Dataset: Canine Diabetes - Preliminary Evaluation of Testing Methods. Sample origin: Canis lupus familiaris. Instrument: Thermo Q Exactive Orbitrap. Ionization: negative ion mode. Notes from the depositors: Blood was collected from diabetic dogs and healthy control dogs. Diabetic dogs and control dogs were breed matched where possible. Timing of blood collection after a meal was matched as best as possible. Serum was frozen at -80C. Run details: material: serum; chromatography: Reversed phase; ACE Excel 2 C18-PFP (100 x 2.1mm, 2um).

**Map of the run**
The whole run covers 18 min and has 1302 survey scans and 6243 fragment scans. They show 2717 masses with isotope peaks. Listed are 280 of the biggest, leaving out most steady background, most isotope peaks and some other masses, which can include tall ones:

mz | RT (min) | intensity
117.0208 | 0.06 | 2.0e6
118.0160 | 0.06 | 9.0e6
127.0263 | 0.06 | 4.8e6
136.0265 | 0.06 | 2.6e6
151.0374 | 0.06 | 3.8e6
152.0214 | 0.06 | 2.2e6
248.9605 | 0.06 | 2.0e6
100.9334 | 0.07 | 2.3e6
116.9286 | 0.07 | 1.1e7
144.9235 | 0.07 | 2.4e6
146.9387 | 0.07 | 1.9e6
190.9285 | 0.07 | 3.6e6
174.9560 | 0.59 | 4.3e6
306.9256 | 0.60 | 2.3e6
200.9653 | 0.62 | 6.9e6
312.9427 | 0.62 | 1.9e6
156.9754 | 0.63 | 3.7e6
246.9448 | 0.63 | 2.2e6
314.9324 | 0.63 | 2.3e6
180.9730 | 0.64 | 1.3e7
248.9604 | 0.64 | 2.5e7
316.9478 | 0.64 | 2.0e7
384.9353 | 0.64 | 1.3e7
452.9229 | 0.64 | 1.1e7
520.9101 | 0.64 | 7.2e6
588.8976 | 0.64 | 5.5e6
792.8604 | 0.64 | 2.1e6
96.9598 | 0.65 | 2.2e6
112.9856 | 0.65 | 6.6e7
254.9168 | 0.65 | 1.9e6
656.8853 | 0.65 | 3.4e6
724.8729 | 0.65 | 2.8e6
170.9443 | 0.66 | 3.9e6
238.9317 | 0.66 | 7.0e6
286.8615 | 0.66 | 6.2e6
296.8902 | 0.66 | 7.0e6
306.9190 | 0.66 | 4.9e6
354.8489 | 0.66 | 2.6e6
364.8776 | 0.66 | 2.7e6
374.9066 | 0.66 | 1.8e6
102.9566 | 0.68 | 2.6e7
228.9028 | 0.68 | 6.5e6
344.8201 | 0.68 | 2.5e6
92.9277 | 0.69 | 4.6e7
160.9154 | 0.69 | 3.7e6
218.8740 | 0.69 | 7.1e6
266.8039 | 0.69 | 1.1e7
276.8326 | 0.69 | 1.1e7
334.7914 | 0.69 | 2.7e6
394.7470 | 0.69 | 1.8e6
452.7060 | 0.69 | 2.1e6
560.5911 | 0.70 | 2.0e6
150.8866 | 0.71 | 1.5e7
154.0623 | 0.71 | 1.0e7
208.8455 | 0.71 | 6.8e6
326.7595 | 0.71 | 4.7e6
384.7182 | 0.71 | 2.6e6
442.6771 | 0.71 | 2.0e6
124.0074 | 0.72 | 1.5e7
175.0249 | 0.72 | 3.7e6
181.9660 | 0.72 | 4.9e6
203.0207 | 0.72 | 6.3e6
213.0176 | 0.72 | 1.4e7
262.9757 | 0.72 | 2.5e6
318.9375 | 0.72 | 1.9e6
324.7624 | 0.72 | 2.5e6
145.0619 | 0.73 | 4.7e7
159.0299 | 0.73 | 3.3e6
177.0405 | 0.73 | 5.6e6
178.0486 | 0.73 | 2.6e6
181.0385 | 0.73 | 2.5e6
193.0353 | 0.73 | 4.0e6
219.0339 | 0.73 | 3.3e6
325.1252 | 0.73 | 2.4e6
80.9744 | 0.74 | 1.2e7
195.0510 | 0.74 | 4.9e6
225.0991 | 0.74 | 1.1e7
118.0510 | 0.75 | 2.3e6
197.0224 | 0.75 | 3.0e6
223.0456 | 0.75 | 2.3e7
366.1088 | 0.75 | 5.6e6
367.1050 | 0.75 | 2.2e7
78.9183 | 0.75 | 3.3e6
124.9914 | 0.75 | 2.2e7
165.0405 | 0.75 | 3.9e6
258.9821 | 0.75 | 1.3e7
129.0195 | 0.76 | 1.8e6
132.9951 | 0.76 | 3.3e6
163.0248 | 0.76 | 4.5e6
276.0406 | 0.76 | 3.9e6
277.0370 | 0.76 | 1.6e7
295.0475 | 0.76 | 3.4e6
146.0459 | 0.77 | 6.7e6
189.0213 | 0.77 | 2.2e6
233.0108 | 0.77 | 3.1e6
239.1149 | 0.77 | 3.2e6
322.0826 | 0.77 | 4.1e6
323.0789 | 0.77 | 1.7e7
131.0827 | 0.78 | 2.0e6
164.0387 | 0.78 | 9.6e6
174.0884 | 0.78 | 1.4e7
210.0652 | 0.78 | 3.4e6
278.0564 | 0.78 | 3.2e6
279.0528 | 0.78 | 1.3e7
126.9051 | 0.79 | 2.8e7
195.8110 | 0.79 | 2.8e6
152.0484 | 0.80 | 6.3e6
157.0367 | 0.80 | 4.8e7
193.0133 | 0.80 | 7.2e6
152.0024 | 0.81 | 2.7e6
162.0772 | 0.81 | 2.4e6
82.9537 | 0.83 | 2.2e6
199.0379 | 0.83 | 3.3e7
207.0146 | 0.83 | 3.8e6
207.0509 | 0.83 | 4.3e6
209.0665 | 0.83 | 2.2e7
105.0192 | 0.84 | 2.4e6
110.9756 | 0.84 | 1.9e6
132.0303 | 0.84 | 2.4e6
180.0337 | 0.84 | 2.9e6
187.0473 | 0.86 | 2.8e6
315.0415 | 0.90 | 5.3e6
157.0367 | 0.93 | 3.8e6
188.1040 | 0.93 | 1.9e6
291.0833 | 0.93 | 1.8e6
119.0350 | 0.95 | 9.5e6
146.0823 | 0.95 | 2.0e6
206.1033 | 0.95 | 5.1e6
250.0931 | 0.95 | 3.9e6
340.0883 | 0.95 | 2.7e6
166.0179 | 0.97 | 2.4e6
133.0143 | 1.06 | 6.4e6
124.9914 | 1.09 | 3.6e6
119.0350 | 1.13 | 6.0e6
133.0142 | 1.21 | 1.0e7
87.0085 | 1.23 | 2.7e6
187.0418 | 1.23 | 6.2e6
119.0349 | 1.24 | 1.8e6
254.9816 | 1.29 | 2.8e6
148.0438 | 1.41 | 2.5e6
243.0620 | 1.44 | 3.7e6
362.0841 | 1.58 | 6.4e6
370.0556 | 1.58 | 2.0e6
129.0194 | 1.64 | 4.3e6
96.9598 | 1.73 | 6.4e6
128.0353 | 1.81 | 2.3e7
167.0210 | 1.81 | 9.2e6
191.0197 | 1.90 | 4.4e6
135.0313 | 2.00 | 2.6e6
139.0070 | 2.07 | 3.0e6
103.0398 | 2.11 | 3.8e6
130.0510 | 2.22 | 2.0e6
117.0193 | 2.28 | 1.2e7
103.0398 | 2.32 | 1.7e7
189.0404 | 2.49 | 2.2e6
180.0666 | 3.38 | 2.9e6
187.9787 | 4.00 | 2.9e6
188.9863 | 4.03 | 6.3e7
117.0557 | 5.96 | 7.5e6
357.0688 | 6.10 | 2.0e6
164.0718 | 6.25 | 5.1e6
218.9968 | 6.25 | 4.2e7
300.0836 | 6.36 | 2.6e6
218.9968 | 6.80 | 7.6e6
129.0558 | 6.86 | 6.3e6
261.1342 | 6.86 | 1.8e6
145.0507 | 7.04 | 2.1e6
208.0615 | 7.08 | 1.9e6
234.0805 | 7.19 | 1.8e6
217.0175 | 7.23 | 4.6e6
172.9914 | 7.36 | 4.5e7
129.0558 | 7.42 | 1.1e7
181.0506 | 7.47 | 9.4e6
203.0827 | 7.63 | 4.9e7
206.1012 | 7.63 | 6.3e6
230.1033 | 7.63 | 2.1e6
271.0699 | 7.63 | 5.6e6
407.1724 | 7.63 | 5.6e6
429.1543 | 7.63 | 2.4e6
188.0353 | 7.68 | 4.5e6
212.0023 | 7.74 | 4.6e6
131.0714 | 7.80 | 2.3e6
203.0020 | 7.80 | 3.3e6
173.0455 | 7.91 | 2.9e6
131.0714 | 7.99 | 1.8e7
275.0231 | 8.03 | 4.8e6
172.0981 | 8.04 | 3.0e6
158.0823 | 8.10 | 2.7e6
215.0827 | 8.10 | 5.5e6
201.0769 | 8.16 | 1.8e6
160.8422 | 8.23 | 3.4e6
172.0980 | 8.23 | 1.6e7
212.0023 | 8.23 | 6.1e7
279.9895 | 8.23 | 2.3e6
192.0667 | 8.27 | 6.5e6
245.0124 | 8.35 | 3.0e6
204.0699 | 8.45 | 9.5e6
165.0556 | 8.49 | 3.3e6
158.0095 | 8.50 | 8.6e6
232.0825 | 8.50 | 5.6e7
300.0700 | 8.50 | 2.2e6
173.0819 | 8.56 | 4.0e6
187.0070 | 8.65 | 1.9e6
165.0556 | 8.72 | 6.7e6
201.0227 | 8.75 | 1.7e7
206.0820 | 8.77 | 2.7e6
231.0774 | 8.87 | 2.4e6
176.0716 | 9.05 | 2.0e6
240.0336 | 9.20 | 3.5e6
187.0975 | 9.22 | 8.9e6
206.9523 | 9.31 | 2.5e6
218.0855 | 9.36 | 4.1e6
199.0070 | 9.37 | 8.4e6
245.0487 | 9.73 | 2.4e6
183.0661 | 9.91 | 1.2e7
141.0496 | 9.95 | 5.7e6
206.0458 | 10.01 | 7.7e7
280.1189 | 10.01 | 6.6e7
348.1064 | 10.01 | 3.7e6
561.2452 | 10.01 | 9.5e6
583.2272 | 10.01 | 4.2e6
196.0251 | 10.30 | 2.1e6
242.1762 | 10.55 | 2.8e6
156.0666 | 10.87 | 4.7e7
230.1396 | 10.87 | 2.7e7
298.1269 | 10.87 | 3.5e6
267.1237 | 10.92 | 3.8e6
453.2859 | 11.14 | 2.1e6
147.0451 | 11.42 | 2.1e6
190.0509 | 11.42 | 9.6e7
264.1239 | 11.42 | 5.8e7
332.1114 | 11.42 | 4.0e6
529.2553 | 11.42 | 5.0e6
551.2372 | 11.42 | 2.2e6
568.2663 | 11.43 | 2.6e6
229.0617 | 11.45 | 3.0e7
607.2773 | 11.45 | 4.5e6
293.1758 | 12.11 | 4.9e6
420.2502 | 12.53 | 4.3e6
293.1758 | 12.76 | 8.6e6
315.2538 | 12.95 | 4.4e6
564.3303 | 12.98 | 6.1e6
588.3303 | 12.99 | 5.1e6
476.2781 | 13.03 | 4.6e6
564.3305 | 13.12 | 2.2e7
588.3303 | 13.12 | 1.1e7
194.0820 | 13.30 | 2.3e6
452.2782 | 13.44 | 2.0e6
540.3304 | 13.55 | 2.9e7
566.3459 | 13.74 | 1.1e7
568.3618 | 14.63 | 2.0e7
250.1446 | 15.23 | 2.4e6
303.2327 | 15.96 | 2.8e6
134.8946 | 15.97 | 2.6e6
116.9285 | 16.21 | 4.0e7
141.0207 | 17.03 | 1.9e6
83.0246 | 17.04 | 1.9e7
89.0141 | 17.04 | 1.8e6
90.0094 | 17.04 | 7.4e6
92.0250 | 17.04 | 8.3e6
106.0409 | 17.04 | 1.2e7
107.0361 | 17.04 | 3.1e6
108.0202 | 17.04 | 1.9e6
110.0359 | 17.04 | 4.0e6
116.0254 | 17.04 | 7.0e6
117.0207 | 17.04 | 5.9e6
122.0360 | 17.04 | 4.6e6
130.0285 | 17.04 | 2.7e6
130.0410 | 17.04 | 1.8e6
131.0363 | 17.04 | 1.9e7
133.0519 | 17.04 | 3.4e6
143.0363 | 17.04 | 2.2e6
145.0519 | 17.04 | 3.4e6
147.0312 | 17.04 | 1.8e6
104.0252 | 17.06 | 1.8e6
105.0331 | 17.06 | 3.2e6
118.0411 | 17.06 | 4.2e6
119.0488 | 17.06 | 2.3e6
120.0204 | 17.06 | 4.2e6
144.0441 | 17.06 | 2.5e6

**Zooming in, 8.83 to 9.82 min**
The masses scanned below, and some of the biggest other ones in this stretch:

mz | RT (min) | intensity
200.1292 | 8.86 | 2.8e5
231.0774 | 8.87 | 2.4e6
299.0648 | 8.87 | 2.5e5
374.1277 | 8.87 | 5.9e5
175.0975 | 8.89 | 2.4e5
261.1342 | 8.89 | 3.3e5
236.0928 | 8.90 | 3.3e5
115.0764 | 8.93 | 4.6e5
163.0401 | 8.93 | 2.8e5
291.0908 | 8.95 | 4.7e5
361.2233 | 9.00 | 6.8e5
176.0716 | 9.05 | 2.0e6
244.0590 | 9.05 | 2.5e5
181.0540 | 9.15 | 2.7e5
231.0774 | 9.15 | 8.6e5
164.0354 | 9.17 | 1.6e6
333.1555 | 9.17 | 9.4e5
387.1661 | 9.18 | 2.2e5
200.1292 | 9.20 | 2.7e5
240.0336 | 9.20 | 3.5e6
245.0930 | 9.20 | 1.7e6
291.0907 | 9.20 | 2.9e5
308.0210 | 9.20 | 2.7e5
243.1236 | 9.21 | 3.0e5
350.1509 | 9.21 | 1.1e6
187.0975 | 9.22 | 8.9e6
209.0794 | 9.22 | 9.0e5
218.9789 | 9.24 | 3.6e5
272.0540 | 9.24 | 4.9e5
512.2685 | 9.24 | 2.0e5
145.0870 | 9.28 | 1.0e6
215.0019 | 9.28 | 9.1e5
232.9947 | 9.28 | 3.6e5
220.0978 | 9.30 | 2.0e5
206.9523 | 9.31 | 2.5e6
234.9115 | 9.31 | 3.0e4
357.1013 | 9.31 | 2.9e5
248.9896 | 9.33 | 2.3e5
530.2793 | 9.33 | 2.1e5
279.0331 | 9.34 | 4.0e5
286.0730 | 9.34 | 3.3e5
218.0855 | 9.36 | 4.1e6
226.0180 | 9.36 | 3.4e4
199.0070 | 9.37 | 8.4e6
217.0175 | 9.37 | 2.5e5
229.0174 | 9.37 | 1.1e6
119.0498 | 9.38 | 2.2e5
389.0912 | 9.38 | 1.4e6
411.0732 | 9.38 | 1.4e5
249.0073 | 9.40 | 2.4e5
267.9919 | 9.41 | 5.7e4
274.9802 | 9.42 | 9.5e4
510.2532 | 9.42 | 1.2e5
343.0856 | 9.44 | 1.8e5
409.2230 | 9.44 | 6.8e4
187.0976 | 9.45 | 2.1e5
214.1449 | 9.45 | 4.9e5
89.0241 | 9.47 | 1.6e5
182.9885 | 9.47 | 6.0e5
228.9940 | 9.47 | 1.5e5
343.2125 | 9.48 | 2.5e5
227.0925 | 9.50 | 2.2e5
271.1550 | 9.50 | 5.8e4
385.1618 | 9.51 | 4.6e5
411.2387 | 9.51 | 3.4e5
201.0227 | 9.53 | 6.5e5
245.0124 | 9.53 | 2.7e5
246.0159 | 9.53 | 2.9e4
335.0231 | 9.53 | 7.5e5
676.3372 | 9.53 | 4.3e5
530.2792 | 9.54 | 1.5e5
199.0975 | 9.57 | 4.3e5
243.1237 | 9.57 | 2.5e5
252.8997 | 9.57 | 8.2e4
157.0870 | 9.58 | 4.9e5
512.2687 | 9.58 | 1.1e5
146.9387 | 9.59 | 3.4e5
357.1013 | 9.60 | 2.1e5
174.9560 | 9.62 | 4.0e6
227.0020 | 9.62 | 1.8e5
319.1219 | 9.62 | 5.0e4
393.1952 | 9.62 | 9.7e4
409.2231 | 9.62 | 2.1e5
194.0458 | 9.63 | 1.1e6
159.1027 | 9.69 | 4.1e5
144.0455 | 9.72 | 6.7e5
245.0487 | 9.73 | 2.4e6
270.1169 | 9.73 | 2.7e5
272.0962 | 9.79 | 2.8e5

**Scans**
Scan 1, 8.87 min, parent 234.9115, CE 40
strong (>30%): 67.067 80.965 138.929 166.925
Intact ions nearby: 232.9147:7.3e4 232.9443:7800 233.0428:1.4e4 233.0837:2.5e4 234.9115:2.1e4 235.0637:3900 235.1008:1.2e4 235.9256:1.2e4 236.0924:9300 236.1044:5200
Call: Reads as inorganic or metal-containing ion. (p = 0.65)

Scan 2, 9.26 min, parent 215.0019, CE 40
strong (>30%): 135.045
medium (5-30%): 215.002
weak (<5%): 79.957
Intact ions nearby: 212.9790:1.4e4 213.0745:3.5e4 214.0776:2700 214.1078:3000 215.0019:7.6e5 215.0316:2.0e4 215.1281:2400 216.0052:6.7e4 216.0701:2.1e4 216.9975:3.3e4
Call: Ion C8H7O5S-, likely [M-H]- of C8H8O5S; structure open. (p = 1.00).
Candidates for C8H8O5S [M-H]-, with the chance of each: (5-ethenyl-2-hydroxyphenyl)oxidanesulfonic acid, C=Cc1ccc(O)c(OS(=O)(=O)O)c1: 0.21 | (4-ethenyl-2-hydroxyphenyl) hydrogen sulfate, C=Cc1ccc(OS(=O)(=O)O)c(O)c1 (in silico): 0.05 | none of these: 0.74
Peaks: m/z 215.002 C8H7O5S- (precursor) | m/z 135.045 C8H7O2- (loss of SO3)

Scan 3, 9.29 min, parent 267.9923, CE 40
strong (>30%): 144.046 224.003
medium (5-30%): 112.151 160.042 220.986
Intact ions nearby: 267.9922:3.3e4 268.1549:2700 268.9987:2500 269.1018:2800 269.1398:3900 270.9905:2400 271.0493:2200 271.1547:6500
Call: Ion C10H6NO6S-, likely [M-H]- of C10H7NO6S; structure open. (p = 0.87).
Candidates for C10H7NO6S [M-H]-, with the chance of each: 4-oxo-7-sulfo-1H-quinoline-3-carboxylic acid, O=C(O)c1c[nH]c2cc(S(=O)(=O)O)ccc2c1=O: 0.37 | 8-hydroxy-5-sulfoquinoline-7-carboxylic acid, O=C(O)c1cc(S(=O)(=O)O)c2cccnc2c1O: 0.05 | 2-oxo-6-sulfo-1H-quinoline-4-carboxylic acid, O=C(O)c1cc(=O)[nH]c2ccc(S(=O)(=O)O)cc12: 0.04 | none of these: 0.54
Peaks: m/z 224.003 C9H6NO4S- (loss of CO2) | m/z 144.046 C9H6NO-

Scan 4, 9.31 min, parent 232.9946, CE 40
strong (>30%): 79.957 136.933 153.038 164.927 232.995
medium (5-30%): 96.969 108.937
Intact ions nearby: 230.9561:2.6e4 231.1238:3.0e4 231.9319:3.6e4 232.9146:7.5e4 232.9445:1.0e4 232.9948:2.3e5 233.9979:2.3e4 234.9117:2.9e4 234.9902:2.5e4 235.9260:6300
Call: Ion C8H9O4S2-, likely [M-H]- of C8H10O4S2; structure open. (p = 0.99). Class: Organic sulfuric acids and derivatives.
Candidates for C8H10O4S2 [M-H]-, with the chance of each: O=S(=O)(O)Oc1ccc(CCS)cc1 (in silico): 0.05 | CSCc1ccc(OS(=O)(=O)O)cc1 (in silico): 0.03 | CSCc1ccccc1OS(=O)(=O)O (in silico): 0.03 | none of these: 0.89
Peaks: m/z 232.995 C8H9O4S2- (precursor) | m/z 153.038 C8H9OS- (loss of SO3)

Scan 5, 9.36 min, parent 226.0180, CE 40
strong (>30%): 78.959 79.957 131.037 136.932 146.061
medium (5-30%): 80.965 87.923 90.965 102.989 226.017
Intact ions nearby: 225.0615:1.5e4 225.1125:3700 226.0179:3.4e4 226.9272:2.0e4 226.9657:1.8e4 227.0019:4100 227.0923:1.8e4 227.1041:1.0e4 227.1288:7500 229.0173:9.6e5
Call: Reads as calcium adduct ion (CaC11H8NO2-). (p = 0.77)

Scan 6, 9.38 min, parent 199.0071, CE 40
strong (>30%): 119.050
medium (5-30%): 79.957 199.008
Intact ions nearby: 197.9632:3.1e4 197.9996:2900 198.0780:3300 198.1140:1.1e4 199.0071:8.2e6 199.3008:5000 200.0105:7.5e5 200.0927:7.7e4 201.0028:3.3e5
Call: Ion C8H7O4S-, likely [M-H]- of C8H8O4S; structure open. (p = 1.00). Class: Organic sulfuric acids and derivatives.
Candidates for C8H8O4S [M-H]-, with the chance of each: (3-ethenylphenyl)oxidanesulfonic acid, C=Cc1cccc(OS(=O)(=O)O)c1: 0.19 | 4-vinylphenol sulfate, C=Cc1ccc(OS(=O)(=O)O)cc1: 0.09 | 2-phenylethenyl hydrogen sulfate, O=S(=O)(O)OC=Cc1ccccc1: 0.04 | none of these: 0.68
Peaks: m/z 199.008 C8H7O4S- (precursor) | m/z 119.050 C8H7O- (loss of SO3)

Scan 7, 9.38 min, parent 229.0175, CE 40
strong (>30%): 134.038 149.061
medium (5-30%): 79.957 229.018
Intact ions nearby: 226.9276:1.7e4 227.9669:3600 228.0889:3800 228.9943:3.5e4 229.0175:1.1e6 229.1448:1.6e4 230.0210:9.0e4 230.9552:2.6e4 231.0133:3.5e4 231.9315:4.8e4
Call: Ion C9H9O5S-, likely [M-H]- of C9H10O5S; structure open. (p = 0.99). Class: Organic sulfuric acids and derivatives.
Candidates for C9H10O5S [M-H]-, with the chance of each: 4-vinylguaiacol sulfate, C=Cc1ccc(OS(=O)(=O)O)c(OC)c1: 0.49 | none of these: 0.51
Peaks: m/z 229.018 C9H9O5S- (precursor) | m/z 149.061 C9H9O2- (loss of SO3) | m/z 134.038 C8H6O2-•

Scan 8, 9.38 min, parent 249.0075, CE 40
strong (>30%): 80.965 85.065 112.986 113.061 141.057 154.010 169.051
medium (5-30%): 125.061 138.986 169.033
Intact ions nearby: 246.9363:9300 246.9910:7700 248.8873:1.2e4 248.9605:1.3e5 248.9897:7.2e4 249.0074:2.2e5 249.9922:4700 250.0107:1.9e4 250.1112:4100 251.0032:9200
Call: Ion C8H9O7S-, likely [M-H]- of C8H10O7S; structure open. (p = 0.86) The spectrum may be mixed.
Peaks: m/z 169.051 C8H9O4- (loss of SO3) | m/z 154.010 C7H6O2S-• | m/z 141.057 C7H9O3- | m/z 125.061 C7H9O2- | m/z 113.061 C6H9O2- | m/z 85.065 C5H9O- | m/z 80.965 HO3S-

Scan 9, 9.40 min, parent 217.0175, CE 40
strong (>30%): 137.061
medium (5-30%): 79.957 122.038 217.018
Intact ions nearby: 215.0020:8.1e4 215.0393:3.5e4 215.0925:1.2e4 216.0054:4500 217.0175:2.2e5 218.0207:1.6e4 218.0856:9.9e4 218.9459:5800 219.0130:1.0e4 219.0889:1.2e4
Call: Ion C8H9O5S-, likely [M-H]- of C8H10O5S; structure open. (p = 0.87). Class: Organic sulfuric acids and derivatives.
Candidates for C8H10O5S [M-H]-, with the chance of each: 2-methoxy-4-methylphenol sulfate, COc1cc(C)ccc1OS(=O)(=O)O: 0.33 | none of these: 0.67
Peaks: m/z 217.018 C8H9O5S- (precursor) | m/z 137.061 C8H9O2- (loss of SO3)

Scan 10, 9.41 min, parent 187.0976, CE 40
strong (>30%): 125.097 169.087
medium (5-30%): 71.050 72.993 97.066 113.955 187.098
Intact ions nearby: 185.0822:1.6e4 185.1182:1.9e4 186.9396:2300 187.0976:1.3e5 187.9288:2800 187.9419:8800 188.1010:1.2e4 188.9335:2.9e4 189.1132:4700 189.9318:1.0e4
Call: Ion C9H15O4-, likely [M-H]- of C9H16O4; structure open. (p = 0.99).
Candidates for C9H16O4 [M-H]-, with the chance of each: CCCCCC(=O)CC(O)C(=O)O (in silico): 0.15 | Azelaic acid, O=C(O)CCCCCCCC(=O)O: 0.12 | none of these: 0.73
Peaks: m/z 187.098 C9H15O4- (precursor) | m/z 169.087 C9H13O3- (loss of H2O) | m/z 125.097 C8H13O- (loss of CH2O3) | m/z 97.066 C6H9O- (loss of C3H6O3) | m/z 72.993 C2HO3- | m/z 71.050 C4H7O-

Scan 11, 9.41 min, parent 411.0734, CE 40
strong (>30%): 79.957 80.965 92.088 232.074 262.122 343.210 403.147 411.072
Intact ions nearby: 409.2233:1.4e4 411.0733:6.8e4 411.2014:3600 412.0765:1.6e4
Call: Tentative composition C16H20NaO9S-. This ion alone may not settle the call. (p = 0.63).
Peaks: m/z 411.072 C16H20NaO9S- (precursor) | m/z 262.122 C15H18O4-• | m/z 80.965 HO3S-

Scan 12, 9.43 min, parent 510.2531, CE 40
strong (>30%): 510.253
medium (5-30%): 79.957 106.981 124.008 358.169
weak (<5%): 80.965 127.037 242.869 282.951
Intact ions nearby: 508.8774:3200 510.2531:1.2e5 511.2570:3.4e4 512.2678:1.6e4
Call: Ion C26H40NO7S-, likely [M-H]- of C26H41NO7S; structure open. (p = 0.97). Class: Steroids and steroid derivatives.
Peaks: m/z 510.253 C26H40NO7S- (precursor) | m/z 358.169 C17H28NO5S- | m/z 124.008 C2H6NO3S- | m/z 106.981 C2H3O3S- | m/z 80.965 HO3S-

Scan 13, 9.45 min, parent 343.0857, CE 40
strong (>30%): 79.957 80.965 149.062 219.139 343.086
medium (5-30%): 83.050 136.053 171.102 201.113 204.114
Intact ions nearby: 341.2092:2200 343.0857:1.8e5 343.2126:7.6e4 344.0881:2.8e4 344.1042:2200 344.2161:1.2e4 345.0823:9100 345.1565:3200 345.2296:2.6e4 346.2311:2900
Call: Ion C15H19O7S-, likely [M-H]- of C15H20O7S; structure open. (p = 0.78).
Candidates for C15H20O7S [M-H]-, with the chance of each: gamma-CEHC sulfate, Cc1c(OS(=O)(=O)O)cc2c(c1C)OC(C)(CCC(=O)O)CC2: 0.50 | none of these: 0.50
Peaks: m/z 343.086 C15H19O7S- (precursor) | m/z 219.139 C14H19O2- | m/z 171.102 C9H15O3- | m/z 149.062 C9H9O2- | m/z 136.053 C8H8O2-• | m/z 83.050 C5H7O- | m/z 80.965 HO3S-

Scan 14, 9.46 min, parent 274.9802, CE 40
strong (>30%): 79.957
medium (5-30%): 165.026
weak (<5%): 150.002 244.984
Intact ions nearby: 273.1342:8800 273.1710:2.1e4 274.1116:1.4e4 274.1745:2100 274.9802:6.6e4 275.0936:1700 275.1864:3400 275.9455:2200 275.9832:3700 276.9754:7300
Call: Reads as inorganic or metal-containing ion. (p = 0.65)

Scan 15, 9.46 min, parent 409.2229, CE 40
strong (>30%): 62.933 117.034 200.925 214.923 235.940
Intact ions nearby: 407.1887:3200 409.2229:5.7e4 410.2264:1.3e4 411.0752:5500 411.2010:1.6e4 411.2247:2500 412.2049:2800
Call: Tentative composition C22H33O7-. Some main peaks are unassigned, so the spectrum may be mixed.

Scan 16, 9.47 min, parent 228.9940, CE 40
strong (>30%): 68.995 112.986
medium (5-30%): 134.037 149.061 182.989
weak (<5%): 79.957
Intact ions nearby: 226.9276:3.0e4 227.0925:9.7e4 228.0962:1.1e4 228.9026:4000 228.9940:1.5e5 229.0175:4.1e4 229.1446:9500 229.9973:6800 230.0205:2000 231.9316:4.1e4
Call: The ion is C4H3F6O4-. (p = 0.99). Class: Organooxygen compounds.
Peaks: m/z 182.989 C3HF6O2- (loss of CH2O2) | m/z 112.986 C2F3O2- | m/z 68.995 CF3-

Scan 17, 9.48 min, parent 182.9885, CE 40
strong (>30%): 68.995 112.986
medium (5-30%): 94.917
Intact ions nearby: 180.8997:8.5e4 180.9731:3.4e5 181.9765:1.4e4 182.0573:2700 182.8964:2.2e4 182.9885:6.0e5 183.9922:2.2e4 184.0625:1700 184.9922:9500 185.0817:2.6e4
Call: The ion is C3HF6O2-. (p = 0.99). Class: Organooxygen compounds.
Peaks: m/z 112.986 C2F3O2- (loss of CHF3) | m/z 68.995 CF3-

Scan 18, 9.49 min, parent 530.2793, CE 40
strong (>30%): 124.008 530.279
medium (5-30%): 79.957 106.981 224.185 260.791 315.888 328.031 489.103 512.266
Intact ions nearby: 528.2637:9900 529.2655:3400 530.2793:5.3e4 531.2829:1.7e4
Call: Ion C26H44NO8S-, likely [M-H]- of C26H45NO8S; structure open.

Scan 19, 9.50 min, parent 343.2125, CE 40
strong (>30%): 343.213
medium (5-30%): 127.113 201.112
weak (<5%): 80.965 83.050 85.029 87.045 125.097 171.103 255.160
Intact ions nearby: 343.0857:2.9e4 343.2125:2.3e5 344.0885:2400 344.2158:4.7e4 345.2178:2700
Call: Ion C18H31O6-, likely [M-H]- of C18H32O6; structure open. (p = 0.97). Class: Fatty Acyls.
Candidates for C18H32O6 [M-H]-, with the chance of each: delta14-9-PhytoF, CCC(O)C=CC(O)C1CC(O)C(CCCCCCCC(=O)O)O1: 0.27 | delta10-13-PhytoF, CCC1OC(C(O)C=CC(O)CCCCCCCC(=O)O)CC1O: 0.03 | none of these: 0.70
Peaks: m/z 343.213 C18H31O6- (precursor) | m/z 255.160 C14H23O4- (loss of C4H8O2) | m/z 201.112 C10H17O4- | m/z 171.103 C9H15O3- | m/z 127.113 C8H15O- | m/z 125.097 C8H13O- | m/z 87.045 C4H7O2- | m/z 85.029 C4H5O2- | m/z 83.050 C5H7O-

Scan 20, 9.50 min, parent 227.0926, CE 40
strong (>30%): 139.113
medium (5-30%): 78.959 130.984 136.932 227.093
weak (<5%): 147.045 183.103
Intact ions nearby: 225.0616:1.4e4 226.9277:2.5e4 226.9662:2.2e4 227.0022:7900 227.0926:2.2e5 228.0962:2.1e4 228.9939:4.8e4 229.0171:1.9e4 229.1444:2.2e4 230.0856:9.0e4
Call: Ion C11H15O5-, likely [M-H]- of C11H16O5; structure open. (p = 0.98).
Peaks: m/z 227.093 C11H15O5- (precursor) | m/z 183.103 C10H15O3- (loss of CO2) | m/z 147.045 C9H7O2- | m/z 139.113 C9H15O- (loss of C2O4)

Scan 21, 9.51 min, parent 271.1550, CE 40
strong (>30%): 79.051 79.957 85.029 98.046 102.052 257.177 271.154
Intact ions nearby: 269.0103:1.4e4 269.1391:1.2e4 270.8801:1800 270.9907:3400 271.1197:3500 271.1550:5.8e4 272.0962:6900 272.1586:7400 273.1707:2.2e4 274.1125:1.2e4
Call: Tentative composition C14H23O5-.

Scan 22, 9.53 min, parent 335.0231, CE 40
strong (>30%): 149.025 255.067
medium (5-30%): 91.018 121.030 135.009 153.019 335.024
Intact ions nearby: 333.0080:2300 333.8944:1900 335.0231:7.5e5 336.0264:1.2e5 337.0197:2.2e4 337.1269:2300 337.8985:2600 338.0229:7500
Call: Ion C15H11O7S-, likely [M-H]- of C15H12O7S; structure open. (p = 0.99).
Candidates for C15H12O7S [M-H]-, with the chance of each: O=C1c2ccc(O)cc2OCC1c1ccc(OS(=O)(=O)O)cc1 (in silico): 0.12 | O=C1c2ccc(OS(=O)(=O)O)cc2OCC1c1ccc(O)cc1 (in silico): 0.04 | none of these: 0.84
Peaks: m/z 335.024 C15H11O7S- (precursor) | m/z 255.067 C15H11O4- (loss of SO3) | m/z 153.019 C7H5O4- | m/z 149.025 C8H5O3- | m/z 121.030 C7H5O2-

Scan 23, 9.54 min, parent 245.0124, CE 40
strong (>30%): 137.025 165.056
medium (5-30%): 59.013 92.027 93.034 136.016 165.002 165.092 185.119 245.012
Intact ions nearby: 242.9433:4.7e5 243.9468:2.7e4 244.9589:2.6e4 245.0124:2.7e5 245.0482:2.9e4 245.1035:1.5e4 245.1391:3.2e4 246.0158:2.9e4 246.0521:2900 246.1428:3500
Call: The ion is C9H9O6S-. (p = 1.00). Class: Benzene and substituted derivatives.
Peaks: m/z 245.012 C9H9O6S- (precursor) | m/z 165.056 C9H9O3- (loss of SO3) | m/z 165.002 C8H5O2S- (loss of CH4O4) | m/z 137.025 C7H5O3- | m/z 136.016 C7H4O3-• | m/z 93.034 C6H5O- | m/z 59.013 C2H3O2-

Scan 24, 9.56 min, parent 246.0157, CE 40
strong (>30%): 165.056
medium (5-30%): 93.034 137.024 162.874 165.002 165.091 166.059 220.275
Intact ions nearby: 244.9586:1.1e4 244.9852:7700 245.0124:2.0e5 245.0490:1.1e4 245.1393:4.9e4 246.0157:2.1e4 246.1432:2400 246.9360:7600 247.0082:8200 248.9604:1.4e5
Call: The ion is C9H9O6S-. What was isolated is the M+1 isotope of that ion. (p = 0.97)

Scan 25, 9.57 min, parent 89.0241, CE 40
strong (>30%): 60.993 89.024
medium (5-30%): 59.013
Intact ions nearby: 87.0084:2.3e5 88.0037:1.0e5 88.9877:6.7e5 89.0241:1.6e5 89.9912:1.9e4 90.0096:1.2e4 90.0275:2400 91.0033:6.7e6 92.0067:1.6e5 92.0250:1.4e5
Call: Ion C3H5O3-, likely [M-H]- of C3H6O3; structure open. This scan alone may not settle the call. (p = 0.90) The spectrum may be mixed.
Candidates for C3H6O3 [M-H]-, with the chance of each: Lactic acid, CC(O)C(=O)O: 0.32 | Dihydroxyacetone, O=C(CO)CO: 0.13 | oxetane-2,2-diol, OC1(O)CCO1: 0.08 | 3-hydroxypropionic acid, O=C(O)CCO: 0.06 | prop-2-ene-1,1,1-triol, C=CC(O)(O)O: 0.05 | none of these: 0.36
Peaks: m/z 89.024 C3H5O3- (precursor) | m/z 60.993 CHO3- (loss of C2H4) | m/z 59.013 C2H3O2- (loss of CH2O)

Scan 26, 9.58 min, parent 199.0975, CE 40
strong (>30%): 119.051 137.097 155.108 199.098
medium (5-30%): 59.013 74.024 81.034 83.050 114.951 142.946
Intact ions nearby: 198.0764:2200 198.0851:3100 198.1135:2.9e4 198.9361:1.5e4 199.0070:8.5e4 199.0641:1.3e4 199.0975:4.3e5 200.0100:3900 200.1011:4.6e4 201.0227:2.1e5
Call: Ion C10H15O4-, likely [M-H]- of C10H16O4; structure open. (p = 0.95).
Peaks: m/z 199.098 C10H15O4- (precursor) | m/z 155.108 C9H15O2- (loss of CO2) | m/z 137.097 C9H13O- (loss of CH2O3) | m/z 119.051 C8H7O- | m/z 83.050 C5H7O- | m/z 81.034 C5H5O- | m/z 59.013 C2H3O2-

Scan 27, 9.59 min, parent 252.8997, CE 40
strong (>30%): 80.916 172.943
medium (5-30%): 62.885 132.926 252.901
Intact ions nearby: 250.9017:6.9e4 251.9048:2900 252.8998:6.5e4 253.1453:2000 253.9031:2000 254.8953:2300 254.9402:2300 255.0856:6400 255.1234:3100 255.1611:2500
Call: Reads as inorganic or metal-containing ion. (p = 0.65)

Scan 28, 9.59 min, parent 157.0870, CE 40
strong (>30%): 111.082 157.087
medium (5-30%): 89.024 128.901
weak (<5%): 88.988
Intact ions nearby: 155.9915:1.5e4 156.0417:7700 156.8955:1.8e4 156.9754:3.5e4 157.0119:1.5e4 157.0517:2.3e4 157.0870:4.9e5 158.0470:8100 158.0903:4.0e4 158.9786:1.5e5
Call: The ion is C8H13O3-. (p = 0.99).
Peaks: m/z 157.087 C8H13O3- (precursor) | m/z 111.082 C7H11O- (loss of CH2O2) | m/z 89.024 C3H5O3- (loss of C5H8)

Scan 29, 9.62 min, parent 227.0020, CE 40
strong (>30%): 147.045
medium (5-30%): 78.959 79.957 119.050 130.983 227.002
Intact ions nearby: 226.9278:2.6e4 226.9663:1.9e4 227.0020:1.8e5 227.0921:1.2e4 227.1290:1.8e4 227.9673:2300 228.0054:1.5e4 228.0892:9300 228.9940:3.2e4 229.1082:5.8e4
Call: Ion C9H7O5S-, likely [M-H]- of C9H8O5S; structure open. (p = 0.99).
Candidates for C9H8O5S [M-H]-, with the chance of each: {4-[(1E)-3-oxoprop-1-en-1-yl]phenyl}oxidanesulfonic acid, O=CC=Cc1ccc(OS(=O)(=O)O)cc1: 0.10 | none of these: 0.90
Peaks: m/z 227.002 C9H7O5S- (precursor) | m/z 147.045 C9H7O2- (loss of SO3) | m/z 119.050 C8H7O-

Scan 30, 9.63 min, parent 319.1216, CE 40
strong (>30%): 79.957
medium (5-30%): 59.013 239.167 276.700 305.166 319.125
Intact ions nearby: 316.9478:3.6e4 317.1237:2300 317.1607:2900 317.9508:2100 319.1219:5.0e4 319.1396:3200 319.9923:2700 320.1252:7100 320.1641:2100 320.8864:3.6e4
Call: Candidate ion formulas, none certain: C14H23O6S-, score 0.14.

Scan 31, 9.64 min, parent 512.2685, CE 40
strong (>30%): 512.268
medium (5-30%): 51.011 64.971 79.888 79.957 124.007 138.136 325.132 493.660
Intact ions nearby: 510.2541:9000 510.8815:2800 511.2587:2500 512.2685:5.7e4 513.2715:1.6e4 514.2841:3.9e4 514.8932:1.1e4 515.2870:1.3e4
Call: Tentative composition C26H42NO7S-. (p = 0.63).
Candidates for C26H43NO7S [M-H]-, with the chance of each: 7-oxo-taurodeoxycholate, CC(CCC(=O)NCCS(=O)(=O)O)C1CCC2C3C(=O)CC4CC(O)CCC4(C)C3CC(O)C12C: 0.31 | CC(CCC(=O)NCCS(=O)(=O)O)C1CCC2C3C(O)CC4CC(O)CCC4(C)C3CC(=O)C12C: 0.12 | CC(CCC(=O)NCCS(=O)(=O)O)C1CCC2C3C(O)CC4CC(=O)CCC4(C)C3CC(O)C12C: 0.05 | none of these: 0.52
Peaks: m/z 512.268 C26H42NO7S- (precursor) | m/z 325.132 C13H25O7S- | m/z 124.007 C2H6NO3S- | m/z 51.011 C3HN-•

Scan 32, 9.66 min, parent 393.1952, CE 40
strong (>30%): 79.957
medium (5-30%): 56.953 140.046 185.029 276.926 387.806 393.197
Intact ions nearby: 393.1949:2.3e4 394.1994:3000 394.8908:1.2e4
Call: Ion C18H33O7S-, likely [M-H]- of C18H34O7S; structure open. This scan alone may not settle the call. (p = 0.75).
Peaks: m/z 393.197 C18H33O7S- (precursor) | m/z 185.029 C8H9O3S-

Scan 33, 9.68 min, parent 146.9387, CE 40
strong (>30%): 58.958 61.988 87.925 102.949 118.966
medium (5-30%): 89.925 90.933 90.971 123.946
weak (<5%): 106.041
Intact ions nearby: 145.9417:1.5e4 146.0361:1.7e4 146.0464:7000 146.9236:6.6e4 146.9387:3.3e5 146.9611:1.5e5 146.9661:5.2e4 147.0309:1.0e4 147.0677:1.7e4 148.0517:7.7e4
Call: Reads as inorganic or metal-containing ion. (p = 0.80)

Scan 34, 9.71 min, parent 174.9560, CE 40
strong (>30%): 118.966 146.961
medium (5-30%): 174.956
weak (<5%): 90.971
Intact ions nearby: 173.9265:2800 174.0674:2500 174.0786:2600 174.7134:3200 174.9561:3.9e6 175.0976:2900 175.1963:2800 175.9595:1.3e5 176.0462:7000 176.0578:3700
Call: Reads as calcium adduct ion (CaC3H3O6-). (p = 0.89)

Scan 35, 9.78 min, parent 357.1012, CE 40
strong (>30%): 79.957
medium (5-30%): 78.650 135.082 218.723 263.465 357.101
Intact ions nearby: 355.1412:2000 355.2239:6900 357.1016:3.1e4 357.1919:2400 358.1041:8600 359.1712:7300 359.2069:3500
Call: Tentatively Cc1c(C)c2c(c(C)c1OS(=O)(=O)O)CCC(C)(CCC(=O)O)O2 (C16H22O7S, [M-H]-). This scan alone may not settle the call. (p = 0.62).
Candidates for C16H22O7S [M-H]-, with the chance of each: Cc1c(C)c2c(c(C)c1OS(=O)(=O)O)CCC(C)(CCC(=O)O)O2: 0.62 | Cc1c(C)c(OS(=O)(=O)O)c(C)c(CCC2(C)CCC(=O)O2)c1O: 0.08 | none of these: 0.30
Peaks: m/z 357.101 C16H21O7S- (precursor) | m/z 135.082 C9H11O-

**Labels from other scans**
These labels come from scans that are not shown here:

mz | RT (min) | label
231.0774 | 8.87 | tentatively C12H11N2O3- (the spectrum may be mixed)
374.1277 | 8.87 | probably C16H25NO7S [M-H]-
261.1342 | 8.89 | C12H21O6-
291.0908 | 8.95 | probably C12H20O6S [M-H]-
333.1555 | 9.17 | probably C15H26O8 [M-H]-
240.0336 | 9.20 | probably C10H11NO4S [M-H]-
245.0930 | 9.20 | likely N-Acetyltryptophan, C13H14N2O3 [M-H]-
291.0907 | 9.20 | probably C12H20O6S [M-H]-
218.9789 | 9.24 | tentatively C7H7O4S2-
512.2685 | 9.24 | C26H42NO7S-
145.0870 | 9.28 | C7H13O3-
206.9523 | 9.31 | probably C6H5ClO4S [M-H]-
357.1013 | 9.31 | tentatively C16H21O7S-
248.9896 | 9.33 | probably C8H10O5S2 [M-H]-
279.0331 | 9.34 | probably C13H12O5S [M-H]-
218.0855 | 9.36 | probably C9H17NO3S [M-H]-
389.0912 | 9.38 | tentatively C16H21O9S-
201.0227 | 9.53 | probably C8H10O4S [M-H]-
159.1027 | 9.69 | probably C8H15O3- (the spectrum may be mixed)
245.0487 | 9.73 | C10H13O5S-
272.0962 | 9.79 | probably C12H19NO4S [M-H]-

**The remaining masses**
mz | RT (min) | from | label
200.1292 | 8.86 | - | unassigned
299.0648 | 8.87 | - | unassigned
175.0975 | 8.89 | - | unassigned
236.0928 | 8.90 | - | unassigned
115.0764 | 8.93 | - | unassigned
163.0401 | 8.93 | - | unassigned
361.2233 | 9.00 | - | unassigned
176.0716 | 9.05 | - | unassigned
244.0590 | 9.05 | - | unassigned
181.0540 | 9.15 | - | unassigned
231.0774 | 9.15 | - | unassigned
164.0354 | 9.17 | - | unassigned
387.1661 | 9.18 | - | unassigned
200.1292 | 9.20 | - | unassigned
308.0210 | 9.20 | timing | probably [M-H+HCOONa]- of the molecule that gives 240.0336 (C10H11NO4S)
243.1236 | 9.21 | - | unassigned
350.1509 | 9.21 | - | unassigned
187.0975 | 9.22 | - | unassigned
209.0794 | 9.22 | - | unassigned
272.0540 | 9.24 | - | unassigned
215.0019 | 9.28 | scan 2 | probably C8H8O5S [M-H]-
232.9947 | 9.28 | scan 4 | probably C8H10O4S2 [M-H]-
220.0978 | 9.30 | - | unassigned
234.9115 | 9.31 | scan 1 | probably an inorganic or metal-containing ion
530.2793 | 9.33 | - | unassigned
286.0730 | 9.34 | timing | probably [M-H+HCOONa]- of the molecule that gives 218.0855 (C9H17NO3S)
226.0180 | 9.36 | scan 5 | probably a calcium adduct ion
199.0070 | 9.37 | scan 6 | probably C8H8O4S [M-H]-
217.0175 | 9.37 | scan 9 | probably C8H10O5S [M-H]-
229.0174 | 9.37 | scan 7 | probably C9H10O5S [M-H]-
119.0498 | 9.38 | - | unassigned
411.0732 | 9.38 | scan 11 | tentatively C16H20NaO9S-
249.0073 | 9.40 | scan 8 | probably C8H10O7S [M-H]- (the spectrum may be mixed)
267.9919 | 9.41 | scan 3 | probably C10H7NO6S [M-H]-
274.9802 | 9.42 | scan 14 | probably an inorganic or metal-containing ion
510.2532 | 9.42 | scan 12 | probably C26H41NO7S [M-H]-
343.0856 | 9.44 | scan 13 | probably C15H20O7S [M-H]-
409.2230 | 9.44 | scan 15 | tentatively C22H33O7- (the spectrum may be mixed)
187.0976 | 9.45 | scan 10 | probably C9H16O4 [M-H]-
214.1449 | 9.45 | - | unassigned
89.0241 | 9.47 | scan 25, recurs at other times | probably C3H6O3 [M-H]- (the spectrum may be mixed) (perhaps background, or a peak's tail)
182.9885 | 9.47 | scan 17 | C3HF6O2-
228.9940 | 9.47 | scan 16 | C4H3F6O4-
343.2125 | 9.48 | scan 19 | probably C18H32O6 [M-H]-
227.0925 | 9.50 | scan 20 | probably C11H16O5 [M-H]-
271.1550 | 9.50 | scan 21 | tentatively C14H23O5-
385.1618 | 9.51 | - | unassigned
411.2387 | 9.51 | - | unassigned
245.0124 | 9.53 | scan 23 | C9H9O6S-
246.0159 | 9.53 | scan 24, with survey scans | probably an isotope peak of 245.0124
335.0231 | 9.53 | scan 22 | probably C15H12O7S [M-H]-
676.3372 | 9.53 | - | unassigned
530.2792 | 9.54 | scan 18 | probably C26H45NO8S [M-H]-
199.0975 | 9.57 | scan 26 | probably C10H16O4 [M-H]-
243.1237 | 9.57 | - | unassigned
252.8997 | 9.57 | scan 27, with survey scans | probably an isotope peak of 250.9018
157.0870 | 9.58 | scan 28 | C8H13O3-
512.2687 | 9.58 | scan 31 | tentatively C26H42NO7S-
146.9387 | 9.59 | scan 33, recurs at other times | probably an inorganic or metal-containing ion (perhaps background, or a peak's tail)
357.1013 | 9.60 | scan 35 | tentatively Cc1c(C)c2c(c(C)c1OS(=O)(=O)O)CCC(C)(CCC(=O)O)O2, C16H22O7S [M-H]-
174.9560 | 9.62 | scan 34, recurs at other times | probably a calcium adduct ion (perhaps background, or a peak's tail)
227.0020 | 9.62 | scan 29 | probably C9H8O5S [M-H]-
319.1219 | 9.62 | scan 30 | unassigned
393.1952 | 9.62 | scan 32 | probably C18H34O7S [M-H]-
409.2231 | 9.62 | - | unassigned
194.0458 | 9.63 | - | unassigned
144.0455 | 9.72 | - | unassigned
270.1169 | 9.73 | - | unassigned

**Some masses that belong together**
- At 9.20 min, 2 masses probably come from one molecule, C10H11NO4S: 240.0336 [M-H]- and 308.0210 [M-H+HCOONa]-.
- At 9.36 min, 2 masses probably come from one molecule, C9H17NO3S: 218.0855 [M-H]- and 286.0730 [M-H+HCOONa]-.